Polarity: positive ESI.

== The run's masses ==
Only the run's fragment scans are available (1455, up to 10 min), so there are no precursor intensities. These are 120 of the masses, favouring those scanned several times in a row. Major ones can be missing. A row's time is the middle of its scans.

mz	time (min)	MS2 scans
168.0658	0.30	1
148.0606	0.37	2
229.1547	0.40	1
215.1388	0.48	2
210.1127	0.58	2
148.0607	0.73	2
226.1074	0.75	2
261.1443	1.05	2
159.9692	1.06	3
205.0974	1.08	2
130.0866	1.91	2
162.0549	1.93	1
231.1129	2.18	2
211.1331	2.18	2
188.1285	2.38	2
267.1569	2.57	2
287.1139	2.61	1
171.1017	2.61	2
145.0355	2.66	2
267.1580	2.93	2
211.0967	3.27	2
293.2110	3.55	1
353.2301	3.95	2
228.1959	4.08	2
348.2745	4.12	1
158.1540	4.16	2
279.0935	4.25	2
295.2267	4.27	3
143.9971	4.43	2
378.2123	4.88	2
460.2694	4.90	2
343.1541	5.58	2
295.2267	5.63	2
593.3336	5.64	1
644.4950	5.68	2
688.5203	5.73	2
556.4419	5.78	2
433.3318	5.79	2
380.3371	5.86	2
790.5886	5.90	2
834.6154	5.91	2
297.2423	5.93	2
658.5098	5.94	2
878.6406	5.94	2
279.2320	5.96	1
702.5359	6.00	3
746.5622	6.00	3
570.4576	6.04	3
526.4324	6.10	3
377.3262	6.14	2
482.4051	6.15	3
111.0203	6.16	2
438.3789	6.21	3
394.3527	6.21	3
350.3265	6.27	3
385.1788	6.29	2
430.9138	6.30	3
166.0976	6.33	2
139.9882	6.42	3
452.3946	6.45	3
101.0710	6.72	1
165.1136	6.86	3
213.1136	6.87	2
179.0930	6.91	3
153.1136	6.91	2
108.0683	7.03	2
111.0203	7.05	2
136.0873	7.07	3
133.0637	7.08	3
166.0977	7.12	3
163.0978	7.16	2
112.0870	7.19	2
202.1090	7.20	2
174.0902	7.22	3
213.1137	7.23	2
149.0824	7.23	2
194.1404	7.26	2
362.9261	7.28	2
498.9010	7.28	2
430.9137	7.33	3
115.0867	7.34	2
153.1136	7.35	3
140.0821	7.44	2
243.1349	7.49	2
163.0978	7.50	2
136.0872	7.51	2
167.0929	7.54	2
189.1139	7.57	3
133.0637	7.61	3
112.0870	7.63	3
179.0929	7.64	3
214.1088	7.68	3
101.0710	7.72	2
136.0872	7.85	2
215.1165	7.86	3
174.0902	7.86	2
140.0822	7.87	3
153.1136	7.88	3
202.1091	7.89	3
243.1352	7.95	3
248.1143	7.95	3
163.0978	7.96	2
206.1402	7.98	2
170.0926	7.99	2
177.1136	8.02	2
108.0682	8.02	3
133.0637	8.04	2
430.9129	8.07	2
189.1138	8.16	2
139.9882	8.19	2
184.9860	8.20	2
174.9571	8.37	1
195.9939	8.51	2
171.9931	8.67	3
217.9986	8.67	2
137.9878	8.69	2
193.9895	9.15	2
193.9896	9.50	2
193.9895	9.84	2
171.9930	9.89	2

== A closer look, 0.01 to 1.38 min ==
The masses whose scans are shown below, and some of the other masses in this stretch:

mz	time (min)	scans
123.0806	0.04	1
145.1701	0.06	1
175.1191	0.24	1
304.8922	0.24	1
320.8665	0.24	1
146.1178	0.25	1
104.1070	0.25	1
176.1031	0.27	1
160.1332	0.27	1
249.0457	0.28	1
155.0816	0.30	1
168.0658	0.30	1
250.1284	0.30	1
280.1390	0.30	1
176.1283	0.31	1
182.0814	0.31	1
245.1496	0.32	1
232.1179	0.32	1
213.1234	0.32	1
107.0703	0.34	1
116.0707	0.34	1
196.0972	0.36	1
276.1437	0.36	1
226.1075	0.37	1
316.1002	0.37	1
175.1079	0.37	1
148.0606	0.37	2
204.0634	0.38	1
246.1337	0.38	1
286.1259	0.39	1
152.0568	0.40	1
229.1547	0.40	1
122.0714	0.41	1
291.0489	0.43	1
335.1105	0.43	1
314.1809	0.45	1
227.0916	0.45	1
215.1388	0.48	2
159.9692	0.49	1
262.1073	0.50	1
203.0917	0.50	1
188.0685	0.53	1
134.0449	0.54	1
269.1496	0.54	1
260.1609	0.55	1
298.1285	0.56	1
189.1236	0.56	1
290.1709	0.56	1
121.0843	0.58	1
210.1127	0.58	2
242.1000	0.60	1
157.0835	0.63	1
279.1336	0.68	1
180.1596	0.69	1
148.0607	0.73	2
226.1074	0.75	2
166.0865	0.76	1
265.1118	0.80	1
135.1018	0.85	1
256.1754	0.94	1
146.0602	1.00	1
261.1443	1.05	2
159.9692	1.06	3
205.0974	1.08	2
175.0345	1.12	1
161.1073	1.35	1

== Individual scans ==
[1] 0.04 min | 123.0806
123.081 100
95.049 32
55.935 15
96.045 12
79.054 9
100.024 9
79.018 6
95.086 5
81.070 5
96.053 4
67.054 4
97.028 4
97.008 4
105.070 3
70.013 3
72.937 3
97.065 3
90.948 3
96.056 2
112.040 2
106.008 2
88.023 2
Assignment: Likely formula C8H10O ([M+H]+, ion C8H11O+). (p = 0.95).
Fragment ions:
- 123.081: C8H11O+ (precursor)
- 105.070: C8H9+
- 97.065: C6H9O+
- 95.086: C7H11+
- 95.049: C6H7O+
- 81.070: C6H9+
- 79.054: C6H7+
- 79.018: C5H3O+
- 67.054: C5H7+
Candidates for C8H10O [M+H]+, with the chance of each:
- 4-Ethylphenol, CCc1ccc(O)cc1: 0.12
- 2-Ethylphenol, CCc1ccccc1O: 0.07
- 3-Ethylphenol, CCc1cccc(O)c1: 0.06
- 2-Phenylethanol, OCCc1ccccc1: 0.03
- 1-Phenylethanol, CC(O)c1ccccc1: 0.03
- other: 0.69

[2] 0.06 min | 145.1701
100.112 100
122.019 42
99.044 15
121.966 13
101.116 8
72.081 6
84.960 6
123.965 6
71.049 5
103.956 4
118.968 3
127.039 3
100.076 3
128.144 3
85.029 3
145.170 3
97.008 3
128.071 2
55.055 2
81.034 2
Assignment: Likely formula C8H20N2 ([M+H]+, ion C8H21N2+). (p = 0.93).
Fragment ions:
- 145.170: C8H21N2+ (precursor)
- 100.112: C6H14N+
- 72.081: C4H10N+

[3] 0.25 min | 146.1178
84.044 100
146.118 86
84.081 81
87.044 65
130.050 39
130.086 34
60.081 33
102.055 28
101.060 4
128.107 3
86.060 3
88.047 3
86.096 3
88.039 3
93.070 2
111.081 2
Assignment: The ion is C7H16NO2+. (p = 1.00).
Fragment ions:
- 146.118: C7H16NO2+ (precursor)
- 130.086: C6H12NO2+
- 102.055: C4H8NO2+
- 101.060: C5H9O2+
- 87.044: C4H7O2+
- 84.081: C5H10N+
- 84.044: C4H6NO+
- 60.081: C3H10N+

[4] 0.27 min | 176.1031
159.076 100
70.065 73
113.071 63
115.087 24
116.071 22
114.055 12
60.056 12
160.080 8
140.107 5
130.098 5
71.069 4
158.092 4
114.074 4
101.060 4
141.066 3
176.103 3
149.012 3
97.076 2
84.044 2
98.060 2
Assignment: C6H13N3O3, seen as [M+H]+. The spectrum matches Citrulline, NC(=O)NCCCC(N)C(=O)O (MSI level 2). No standard was run, so an isomer is possible.
Fragment ions:
- 176.103: C6H14N3O3+ (precursor)
- 159.076: C6H11N2O3+
- 141.066: C6H9N2O2+
- 130.098: C5H12N3O+
- 116.071: C5H10NO2+
- 115.087: C5H11N2O+
- 114.055: C5H8NO2+
- 113.071: C5H9N2O+
- 97.076: C5H9N2+
- 70.065: C4H8N+

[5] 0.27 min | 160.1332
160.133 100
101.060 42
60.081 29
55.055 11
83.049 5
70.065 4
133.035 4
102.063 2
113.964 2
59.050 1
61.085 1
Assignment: The ion is C8H18NO2+. (p = 1.00).
Fragment ions:
- 160.133: C8H18NO2+ (precursor)
- 101.060: C5H9O2+
- 83.049: C5H7O+
- 70.065: C4H8N+
- 60.081: C3H10N+
- 55.055: C4H7+

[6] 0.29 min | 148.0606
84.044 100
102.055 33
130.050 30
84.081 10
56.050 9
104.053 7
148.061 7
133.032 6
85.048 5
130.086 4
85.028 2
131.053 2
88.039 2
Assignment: C5H9NO4, seen as [M+H]+. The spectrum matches glutamic acid, NC(CCC(=O)O)C(=O)O (MSI level 2). No standard was run, so an isomer is possible.
Fragment ions:
- 148.061: C5H10NO4+ (precursor)
- 130.050: C5H8NO3+
- 102.055: C4H8NO2+
- 85.028: C4H5O2+
- 84.044: C4H6NO+
- 56.050: C3H6N+

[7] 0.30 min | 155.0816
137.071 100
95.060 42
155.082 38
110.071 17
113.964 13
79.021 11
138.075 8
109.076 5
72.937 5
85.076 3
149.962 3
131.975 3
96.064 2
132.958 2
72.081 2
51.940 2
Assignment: Likely formula C7H10N2O2 ([M+H]+, ion C7H11N2O2+). (p = 0.98).
Fragment ions:
- 155.082: C7H11N2O2+ (precursor)
- 137.071: C7H9N2O+
- 109.076: C6H9N2+
- 95.060: C5H7N2+

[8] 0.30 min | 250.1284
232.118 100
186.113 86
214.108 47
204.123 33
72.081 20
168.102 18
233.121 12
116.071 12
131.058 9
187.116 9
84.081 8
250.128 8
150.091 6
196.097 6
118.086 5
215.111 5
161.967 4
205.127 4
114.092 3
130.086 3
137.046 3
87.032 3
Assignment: Likely formula C10H19NO6 ([M+H]+, ion C10H20NO6+). (p = 0.99). Likely class: Carboxylic acids and derivatives.
Fragment ions:
- 250.128: C10H20NO6+ (precursor)
- 232.118: C10H18NO5+
- 214.108: C10H16NO4+
- 204.123: C9H18NO4+
- 196.097: C10H14NO3+
- 186.113: C9H16NO3+
- 168.102: C9H14NO2+
- 150.091: C9H12NO+
- 118.086: C5H12NO2+
- 116.071: C5H10NO2+
- 84.081: C5H10N+
- 72.081: C4H10N+
Candidates for C10H19NO6 [M+H]+, with the chance of each:
- CC(C)C(NCC1(O)OCC(O)C1O)C(=O)O (in silico): 0.14
- CC(C)C(NCC(=O)C(O)C(O)CO)C(=O)O: 0.13
- O=C(O)CCCCNCC1(O)OCC(O)C1O: 0.04
- other: 0.69

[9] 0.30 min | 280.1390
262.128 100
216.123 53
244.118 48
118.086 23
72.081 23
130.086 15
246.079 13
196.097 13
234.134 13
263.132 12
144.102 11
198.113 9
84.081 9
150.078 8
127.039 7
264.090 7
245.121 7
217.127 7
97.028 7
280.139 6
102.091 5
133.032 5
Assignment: Likely formula C11H21NO7 ([M+H]+, ion C11H22NO7+). (p = 0.98).
Fragment ions:
- 280.139: C11H22NO7+ (precursor)
- 262.128: C11H20NO6+
- 244.118: C11H18NO5+
- 234.134: C10H20NO5+
- 216.123: C10H18NO4+
- 198.113: C10H16NO3+
- 196.097: C10H14NO3+
- 144.102: C7H14NO2+
- 130.086: C6H12NO2+
- 127.039: C6H7O3+
- 118.086: C5H12NO2+
- 102.091: C5H12NO+
- 97.028: C5H5O2+
- 84.081: C5H10N+
- 72.081: C4H10N+
Candidates for C11H21NO7 [M+H]+, with the chance of each:
- N-(1-Deoxy-1-fructosyl)valine, CC(C)C(NCC1(O)OC(CO)C(O)C1O)C(=O)O: 0.15
- CC(C)C(NCC(=O)C(O)C(O)C(O)CO)C(=O)O: 0.08
- N-(1-deoxy-fructopyranos-1-yl)-valine betaine, CC(C)C(NCC1(O)OCC(O)C(O)C1O)C(=O)O: 0.07
- other: 0.70

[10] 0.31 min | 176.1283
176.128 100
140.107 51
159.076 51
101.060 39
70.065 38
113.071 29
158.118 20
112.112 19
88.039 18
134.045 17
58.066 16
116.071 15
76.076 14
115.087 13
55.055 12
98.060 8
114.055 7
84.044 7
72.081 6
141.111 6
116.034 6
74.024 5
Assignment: Likely formula C8H17NO3 ([M+H]+, ion C8H18NO3+). (p = 0.98).
Fragment ions:
- 176.128: C8H18NO3+ (precursor)
- 158.118: C8H16NO2+
- 140.107: C8H14NO+
- 116.071: C5H10NO2+
- 114.055: C5H8NO2+
- 112.112: C7H14N+
- 101.060: C5H9O2+
- 98.060: C5H8NO+
- 88.039: C3H6NO2+
- 84.044: C4H6NO+
- 76.076: C3H10NO+
- 74.024: C2H4NO2+
- 72.081: C4H10N+
- 70.065: C4H8N+
- 58.066: C3H8N+
- 55.055: C4H7+
Candidates for C8H17NO3 [M+H]+, with the chance of each:
- 5-(2-hydroxypropylamino)pentanoic acid, CC(O)CNCCCCC(=O)O: 0.24
- 5-(3-hydroxypropylamino)pentanoic acid, O=C(O)CCCCNCCCO: 0.04
- other: 0.72

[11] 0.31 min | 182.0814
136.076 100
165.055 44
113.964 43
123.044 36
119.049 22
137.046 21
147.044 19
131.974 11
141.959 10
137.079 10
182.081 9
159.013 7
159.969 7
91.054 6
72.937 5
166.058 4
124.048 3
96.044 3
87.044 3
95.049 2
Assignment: C9H11NO3, seen as [M+H]+; assigned to Tyrosine, NC(Cc1ccc(O)cc1)C(=O)O. (p = 0.93).
Fragment ions:
- 182.081: C9H12NO3+ (precursor)
- 165.055: C9H9O3+
- 147.044: C9H7O2+
- 136.076: C8H10NO+ tyrosine immonium
- 123.044: C7H7O2+
- 119.049: C8H7O+
- 91.054: C7H7+ benzyl/tropylium
Candidates for C9H11NO3 [M+H]+, with the chance of each:
- Tyrosine, NC(Cc1ccc(O)cc1)C(=O)O: 0.93
- other: 0.07

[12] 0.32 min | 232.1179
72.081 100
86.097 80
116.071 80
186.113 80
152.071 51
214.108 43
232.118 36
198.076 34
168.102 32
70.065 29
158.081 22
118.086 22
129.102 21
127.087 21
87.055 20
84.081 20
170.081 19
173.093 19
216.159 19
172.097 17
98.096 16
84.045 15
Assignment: Elutes with scan 8, and the two masses fit one molecule, C10H19NO6, as [M+H]+ there and [M+H-H2O]+ here. That would make the ion C10H18NO5+.
Fragment ions:
- 232.118: C10H18NO5+ (precursor)
- 214.108: C10H16NO4+
- 198.076: C9H12NO4+
- 186.113: C9H16NO3+
- 172.097: C8H14NO3+
- 170.081: C8H12NO3+
- 168.102: C9H14NO2+
- 158.081: C7H12NO3+
- 152.071: C8H10NO2+
- 118.086: C5H12NO2+
- 116.071: C5H10NO2+
- 98.096: C6H12N+
- 86.097: C5H12N+
- 84.081: C5H10N+
- 84.045: C4H6NO+
- 72.081: C4H10N+
- 70.065: C4H8N+

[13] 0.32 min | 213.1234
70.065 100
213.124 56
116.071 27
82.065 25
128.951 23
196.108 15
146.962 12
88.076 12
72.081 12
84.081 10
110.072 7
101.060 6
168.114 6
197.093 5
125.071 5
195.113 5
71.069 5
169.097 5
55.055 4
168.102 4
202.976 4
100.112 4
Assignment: Likely formula C10H16N2O3 ([M+H]+, ion C10H17N2O3+). (p = 0.78).
Fragment ions:
- 213.124: C10H17N2O3+ (precursor)
- 197.093: C9H13N2O3+
- 195.113: C10H15N2O2+
- 169.097: C8H13N2O2+
- 168.102: C9H14NO2+
- 125.071: C6H9N2O+
- 116.071: C5H10NO2+
- 101.060: C5H9O2+
- 100.112: C6H14N+
- 88.076: C4H10NO+
- 84.081: C5H10N+
- 82.065: C5H8N+
- 72.081: C4H10N+
- 70.065: C4H8N+
- 55.055: C4H7+

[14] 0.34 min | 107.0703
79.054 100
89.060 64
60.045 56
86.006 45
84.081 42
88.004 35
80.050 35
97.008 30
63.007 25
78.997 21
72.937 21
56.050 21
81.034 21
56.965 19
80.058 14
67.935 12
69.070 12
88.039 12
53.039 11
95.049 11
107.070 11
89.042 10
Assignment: Losses from the precursor: H2O to 89.060, 3 H2O to 53.039. Small ions: 89.060 C4H9O2+, 84.081 C5H10N+, 69.070 C5H9+, 60.045 C2H6NO+, 56.050 C3H6N+. Possible markers: 89.060 (polyethylene glycol unit), 84.081 (lysine or pipecolate immonium).

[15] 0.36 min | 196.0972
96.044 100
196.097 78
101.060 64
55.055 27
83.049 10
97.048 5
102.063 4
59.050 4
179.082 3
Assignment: The ion is C10H14NO3+. (p = 0.99).
Fragment ions:
- 196.097: C10H14NO3+ (precursor)
- 101.060: C5H9O2+
- 96.044: C5H6NO+
- 83.049: C5H7O+
- 55.055: C4H7+
Candidates for C10H13NO3 [M+H]+, with the chance of each:
- 5-(4-oxo-1-pyridinyl)pentanoic acid, O=C(O)CCCCn1ccc(=O)cc1: 0.14
- O=C([O-])CCCC[n+]1cccc(O)c1 (in silico): 0.03
- other: 0.83

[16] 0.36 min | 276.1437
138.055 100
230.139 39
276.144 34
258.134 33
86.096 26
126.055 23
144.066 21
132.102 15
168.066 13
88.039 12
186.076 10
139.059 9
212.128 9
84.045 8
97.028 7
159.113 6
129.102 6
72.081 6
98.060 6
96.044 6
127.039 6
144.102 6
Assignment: The ion is C12H22NO6+. (p = 1.00). Likely class: Carboxylic acids and derivatives.
Fragment ions:
- 276.144: C12H22NO6+ (precursor)
- 258.134: C12H20NO5+
- 230.139: C11H20NO4+
- 212.128: C11H18NO3+
- 186.076: C8H12NO4+
- 144.102: C7H14NO2+
- 144.066: C6H10NO3+
- 138.055: C7H8NO2+
- 132.102: C6H14NO2+
- 127.039: C6H7O3+
- 126.055: C6H8NO2+
- 98.060: C5H8NO+
- 97.028: C5H5O2+
- 96.044: C5H6NO+
- 88.039: C3H6NO2+
- 86.096: C5H12N+
- 84.045: C4H6NO+
- 72.081: C4H10N+
Candidates for C12H23NO7 [M+H-H2O]+, with the chance of each:
- CC(C)CC(NC(C=O)C(O)C(O)C(O)CO)C(=O)O: 0.25
- CC(C)CC(NCC(=O)C(O)C(O)C(O)CO)C(=O)O: 0.06
- other: 0.69

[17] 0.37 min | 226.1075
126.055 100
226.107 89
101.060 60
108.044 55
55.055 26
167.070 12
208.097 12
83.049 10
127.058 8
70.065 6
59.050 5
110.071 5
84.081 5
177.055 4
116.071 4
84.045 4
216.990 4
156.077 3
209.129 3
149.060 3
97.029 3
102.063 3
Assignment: Likely formula C11H15NO4 ([M+H]+, ion C11H16NO4+). (p = 0.76).
Fragment ions:
- 226.107: C11H16NO4+ (precursor)
- 208.097: C11H14NO3+
- 177.055: C10H9O3+
- 167.070: C9H11O3+
- 126.055: C6H8NO2+
- 108.044: C6H6NO+
- 101.060: C5H9O2+
- 84.081: C5H10N+
- 83.049: C5H7O+
- 70.065: C4H8N+
- 59.050: C3H7O+
- 55.055: C4H7+
Candidates for C11H15NO4 [M+H]+, with the chance of each:
- 5-(3-hydroxy-2-methyl-4-oxo-1-pyridinyl)pentanoic acid, Cc1c(O)c(=O)ccn1CCCCC(=O)O: 0.24
- other: 0.76

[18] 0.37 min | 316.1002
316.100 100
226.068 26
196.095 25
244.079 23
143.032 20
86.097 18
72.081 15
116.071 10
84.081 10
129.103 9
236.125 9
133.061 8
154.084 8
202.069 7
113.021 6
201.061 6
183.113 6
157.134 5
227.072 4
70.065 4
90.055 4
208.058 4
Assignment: [M+Na]+ of C11H19NO8, probably N-Acetylmuramic Acid, CC(=O)NC1C(O)OC(CO)C(O)C1OC(C)C(=O)O. A better scan would help confirm this. (p = 0.78).
Fragment ions:
- 316.100: C11H19NNaO8+ (precursor)
- 244.079: C8H15NNaO6+
- 226.068: C8H13NNaO5+
- 208.058: C8H11NNaO4+
- 202.069: C6H13NNaO5+
- 201.061: C5H13O8+
- 196.095: C8H15NNaO3+
- 154.084: C6H13NNaO2+
- 143.032: C4H8NaO4+
- 116.071: C5H10NO2+
- 113.021: C3H6NaO3+
- 90.055: C3H8NO2+
- 86.097: C5H12N+
- 84.081: C5H10N+
- 72.081: C4H10N+
- 70.065: C4H8N+
Candidates for C11H19NO8 [M+Na]+, with the chance of each:
- N-Acetylmuramic Acid, CC(=O)NC1C(O)OC(CO)C(O)C1OC(C)C(=O)O: 0.85
- other: 0.15

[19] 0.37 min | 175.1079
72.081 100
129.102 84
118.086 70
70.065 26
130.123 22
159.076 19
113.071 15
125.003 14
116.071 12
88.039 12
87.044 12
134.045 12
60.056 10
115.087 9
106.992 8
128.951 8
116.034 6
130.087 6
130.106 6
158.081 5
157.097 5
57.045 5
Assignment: Tentative: Gly-Val (C7H14N2O3, [M+H]+), N(C(=O)CN)C(C(=O)O)C(C)C, or a close isomer.
Fragment ions:
- 159.076: C6H11N2O3+
- 157.097: C7H13N2O2+
- 130.087: C6H12NO2+
- 129.102: C6H13N2O+
- 118.086: C5H12NO2+
- 116.071: C5H10NO2+
- 115.087: C5H11N2O+
- 113.071: C5H9N2O+
- 87.044: C4H7O2+
- 72.081: C4H10N+
- 70.065: C4H8N+

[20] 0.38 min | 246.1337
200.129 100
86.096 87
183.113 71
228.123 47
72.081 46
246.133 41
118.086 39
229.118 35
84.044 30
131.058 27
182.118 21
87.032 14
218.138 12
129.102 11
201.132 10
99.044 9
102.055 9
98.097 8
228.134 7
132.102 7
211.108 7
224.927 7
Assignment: The ion is C11H20NO5+. (p = 0.95).
Fragment ions:
- 246.133: C11H20NO5+ (precursor)
- 228.123: C11H18NO4+
- 218.138: C10H20NO4+
- 200.129: C10H18NO3+
- 182.118: C10H16NO2+
- 132.102: C6H14NO2+
- 118.086: C5H12NO2+
- 102.055: C4H8NO2+
- 99.044: C5H7O2+
- 98.097: C6H12N+
- 86.096: C5H12N+
- 84.044: C4H6NO+
- 72.081: C4H10N+

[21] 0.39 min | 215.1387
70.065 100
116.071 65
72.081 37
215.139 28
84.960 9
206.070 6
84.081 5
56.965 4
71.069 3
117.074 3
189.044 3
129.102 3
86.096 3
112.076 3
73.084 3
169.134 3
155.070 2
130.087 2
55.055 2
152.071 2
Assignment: Tentative: Valylproline (C10H18N2O3, [M+H]+), O=C(O)C1CCCN1C(=O)C(N)C(C)C, or a close isomer. Could also be H-Pro-Val-OH (CC(C)C(NC(=O)C1CCCN1)C(=O)O).
Fragment ions:
- 215.139: C10H19N2O3+ (precursor)
- 152.071: C8H10NO2+
- 130.087: C6H12NO2+
- 129.102: C6H13N2O+
- 116.071: C5H10NO2+
- 86.096: C5H12N+
- 84.081: C5H10N+
- 72.081: C4H10N+
- 70.065: C4H8N+
- 55.055: C4H7+

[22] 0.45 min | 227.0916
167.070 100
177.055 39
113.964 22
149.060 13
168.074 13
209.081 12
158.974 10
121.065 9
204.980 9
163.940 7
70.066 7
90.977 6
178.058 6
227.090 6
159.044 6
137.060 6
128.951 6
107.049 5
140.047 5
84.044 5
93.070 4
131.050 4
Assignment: Likely formula C11H14O5 ([M+H]+, ion C11H15O5+). (p = 0.95).
Fragment ions:
- 227.090: C11H15O5+ (precursor)
- 209.081: C11H13O4+
- 177.055: C10H9O3+
- 167.070: C9H11O3+
- 159.044: C10H7O2+
- 149.060: C9H9O2+
- 137.060: C8H9O2+
- 131.050: C9H7O+
- 121.065: C8H9O+
- 107.049: C7H7O+
- 93.070: C7H9+

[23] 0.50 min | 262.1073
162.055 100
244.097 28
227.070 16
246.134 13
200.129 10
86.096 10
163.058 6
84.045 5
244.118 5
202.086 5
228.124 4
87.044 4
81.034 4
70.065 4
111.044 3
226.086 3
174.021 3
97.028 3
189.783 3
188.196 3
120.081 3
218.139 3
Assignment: The ion is C14H16NO4+. (p = 1.00).
Fragment ions:
- 244.097: C14H14NO3+
- 227.070: C14H11O3+
- 202.086: C12H12NO2+
- 162.055: C9H8NO2+
- 87.044: C4H7O2+
- 84.045: C4H6NO+

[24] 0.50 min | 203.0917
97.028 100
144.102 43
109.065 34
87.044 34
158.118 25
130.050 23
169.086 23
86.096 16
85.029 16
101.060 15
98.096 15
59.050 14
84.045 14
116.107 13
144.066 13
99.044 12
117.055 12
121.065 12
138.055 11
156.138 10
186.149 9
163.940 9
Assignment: Small ions: 169.086 C9H13O3+, 144.066 C6H10NO3+, 138.055 C7H8NO2+, 130.050 C5H8NO3+, 117.055 C5H9O3+, 109.065 C7H9O+, 101.060 C5H9O2+, 99.044 C5H7O2+, 98.096 C6H12N+, 97.028 C5H5O2+, 87.044 C4H7O2+, 85.029 C4H5O2+, 84.045 C4H6NO+, 59.050 C3H7O+.

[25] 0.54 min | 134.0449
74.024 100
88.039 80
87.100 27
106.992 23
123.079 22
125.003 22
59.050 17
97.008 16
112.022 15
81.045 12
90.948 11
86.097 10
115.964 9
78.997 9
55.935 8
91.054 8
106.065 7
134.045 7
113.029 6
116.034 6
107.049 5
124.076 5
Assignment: [M+H]+ of C4H7NO4; probably Aspartic acid, NC(CC(=O)O)C(=O)O or a near isomer. (p = 0.70).
Fragment ions:
- 134.045: C4H8NO4+ (precursor)
- 116.034: C4H6NO3+
- 88.039: C3H6NO2+
- 74.024: C2H4NO2+
- 59.050: C3H7O+
Candidates for C4H7NO4 [M+H]+, with the chance of each:
- Aspartic acid, NC(CC(=O)O)C(=O)O: 0.46
- other: 0.54

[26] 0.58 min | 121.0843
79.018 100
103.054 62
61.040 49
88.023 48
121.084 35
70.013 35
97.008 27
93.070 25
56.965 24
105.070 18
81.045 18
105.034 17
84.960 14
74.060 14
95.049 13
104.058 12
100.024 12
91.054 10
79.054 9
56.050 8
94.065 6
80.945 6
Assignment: Tentative composition C8H10N+. The selected precursor is its M+1 isotope peak.

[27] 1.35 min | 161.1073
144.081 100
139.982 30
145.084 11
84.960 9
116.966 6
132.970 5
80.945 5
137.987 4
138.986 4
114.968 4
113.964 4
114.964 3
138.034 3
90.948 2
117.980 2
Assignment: Likely formula C10H12N2 ([M+H]+, ion C10H13N2+). (p = 0.98).
Fragment ions:
- 144.081: C10H10N+
Candidates for C10H12N2 [M+H]+, with the chance of each:
- Tryptamine, NCCc1c[nH]c2ccccc12: 0.38
- 1-(1H-indol-3-yl)ethanamine, CC(N)c1c[nH]c2ccccc12: 0.03
- other: 0.59

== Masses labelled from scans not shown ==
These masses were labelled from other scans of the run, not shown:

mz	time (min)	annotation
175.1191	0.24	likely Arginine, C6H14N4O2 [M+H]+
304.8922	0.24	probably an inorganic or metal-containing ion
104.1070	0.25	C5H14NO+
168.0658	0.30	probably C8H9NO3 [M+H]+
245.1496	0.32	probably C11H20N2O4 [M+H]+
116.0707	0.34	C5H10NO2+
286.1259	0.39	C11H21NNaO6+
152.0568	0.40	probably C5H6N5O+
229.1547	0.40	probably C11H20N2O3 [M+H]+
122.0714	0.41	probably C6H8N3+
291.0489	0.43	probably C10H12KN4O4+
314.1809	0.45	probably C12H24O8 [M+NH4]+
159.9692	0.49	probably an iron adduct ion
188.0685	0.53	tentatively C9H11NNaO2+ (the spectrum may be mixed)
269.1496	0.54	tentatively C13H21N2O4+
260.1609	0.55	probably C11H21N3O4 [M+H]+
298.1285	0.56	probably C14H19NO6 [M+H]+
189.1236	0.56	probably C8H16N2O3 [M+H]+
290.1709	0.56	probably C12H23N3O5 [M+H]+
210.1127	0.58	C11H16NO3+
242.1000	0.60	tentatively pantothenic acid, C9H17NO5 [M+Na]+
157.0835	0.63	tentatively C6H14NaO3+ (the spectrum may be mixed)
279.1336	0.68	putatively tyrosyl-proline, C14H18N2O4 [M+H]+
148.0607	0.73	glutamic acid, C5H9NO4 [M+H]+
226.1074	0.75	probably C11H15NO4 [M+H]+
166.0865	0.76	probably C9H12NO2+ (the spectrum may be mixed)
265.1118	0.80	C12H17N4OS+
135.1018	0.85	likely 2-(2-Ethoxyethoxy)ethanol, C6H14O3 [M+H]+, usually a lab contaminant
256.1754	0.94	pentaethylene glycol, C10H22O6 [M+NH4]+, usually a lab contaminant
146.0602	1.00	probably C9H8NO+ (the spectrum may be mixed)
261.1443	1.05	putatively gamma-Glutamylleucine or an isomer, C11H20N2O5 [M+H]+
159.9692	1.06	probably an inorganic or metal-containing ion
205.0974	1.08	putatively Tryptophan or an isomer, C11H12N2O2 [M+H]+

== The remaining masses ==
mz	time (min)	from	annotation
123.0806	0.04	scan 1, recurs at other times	probably C8H10O [M+H]+ (perhaps background, or a peak's tail)
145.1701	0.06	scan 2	probably C8H20N2 [M+H]+
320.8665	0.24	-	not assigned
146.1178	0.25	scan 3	C7H16NO2+
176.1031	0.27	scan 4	putatively Citrulline, C6H13N3O3 [M+H]+
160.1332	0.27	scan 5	C8H18NO2+
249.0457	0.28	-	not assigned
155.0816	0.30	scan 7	probably C7H10N2O2 [M+H]+
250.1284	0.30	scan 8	probably C10H19NO6 [M+H]+
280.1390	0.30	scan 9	probably C11H21NO7 [M+H]+
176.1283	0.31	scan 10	probably C8H17NO3 [M+H]+
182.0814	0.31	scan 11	Tyrosine, C9H11NO3 [M+H]+
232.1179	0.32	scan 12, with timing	probably [M+H-H2O]+ of the molecule that gives 250.1284 (C10H19NO6)
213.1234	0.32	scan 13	probably C10H16N2O3 [M+H]+
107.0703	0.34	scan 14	not assigned
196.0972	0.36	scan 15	C10H14NO3+
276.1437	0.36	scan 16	C12H22NO6+
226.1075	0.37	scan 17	probably C11H15NO4 [M+H]+
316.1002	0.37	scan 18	likely N-Acetylmuramic Acid, C11H19NO8 [M+Na]+
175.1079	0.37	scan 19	tentatively Gly-Val or an isomer, C7H14N2O3 [M+H]+
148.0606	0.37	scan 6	putatively glutamic acid, C5H9NO4 [M+H]+
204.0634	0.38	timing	probably [M+Na]+ of the molecule that gives 182.0814 (Tyrosine)
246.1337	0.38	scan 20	C11H20NO5+
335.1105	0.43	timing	probably [M+K]+ of the molecule that gives 314.1809 (C12H24O8)
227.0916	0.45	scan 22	probably C11H14O5 [M+H]+
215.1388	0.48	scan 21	tentatively Valylproline or an isomer, C10H18N2O3 [M+H]+
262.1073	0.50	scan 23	C14H16NO4+
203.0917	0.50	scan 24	not assigned
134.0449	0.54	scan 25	likely Aspartic acid or an isomer, C4H7NO4 [M+H]+
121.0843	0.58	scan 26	perhaps an isotope peak of C8H10N+
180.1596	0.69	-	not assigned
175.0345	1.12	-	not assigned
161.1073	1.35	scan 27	probably C10H12N2 [M+H]+

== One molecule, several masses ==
- At 0.30 min, 2 masses probably come from one molecule, C10H19NO6: 250.1284 [M+H]+ and 232.1179 [M+H-H2O]+.
- At 0.31 min, 2 masses probably come from one molecule, Tyrosine (C9H11NO3): 182.0814 [M+H]+ and 204.0634 [M+Na]+.
- At 0.45 min, 2 masses probably come from one molecule, C12H24O8: 314.1809 [M+NH4]+ and 335.1105 [M+K]+.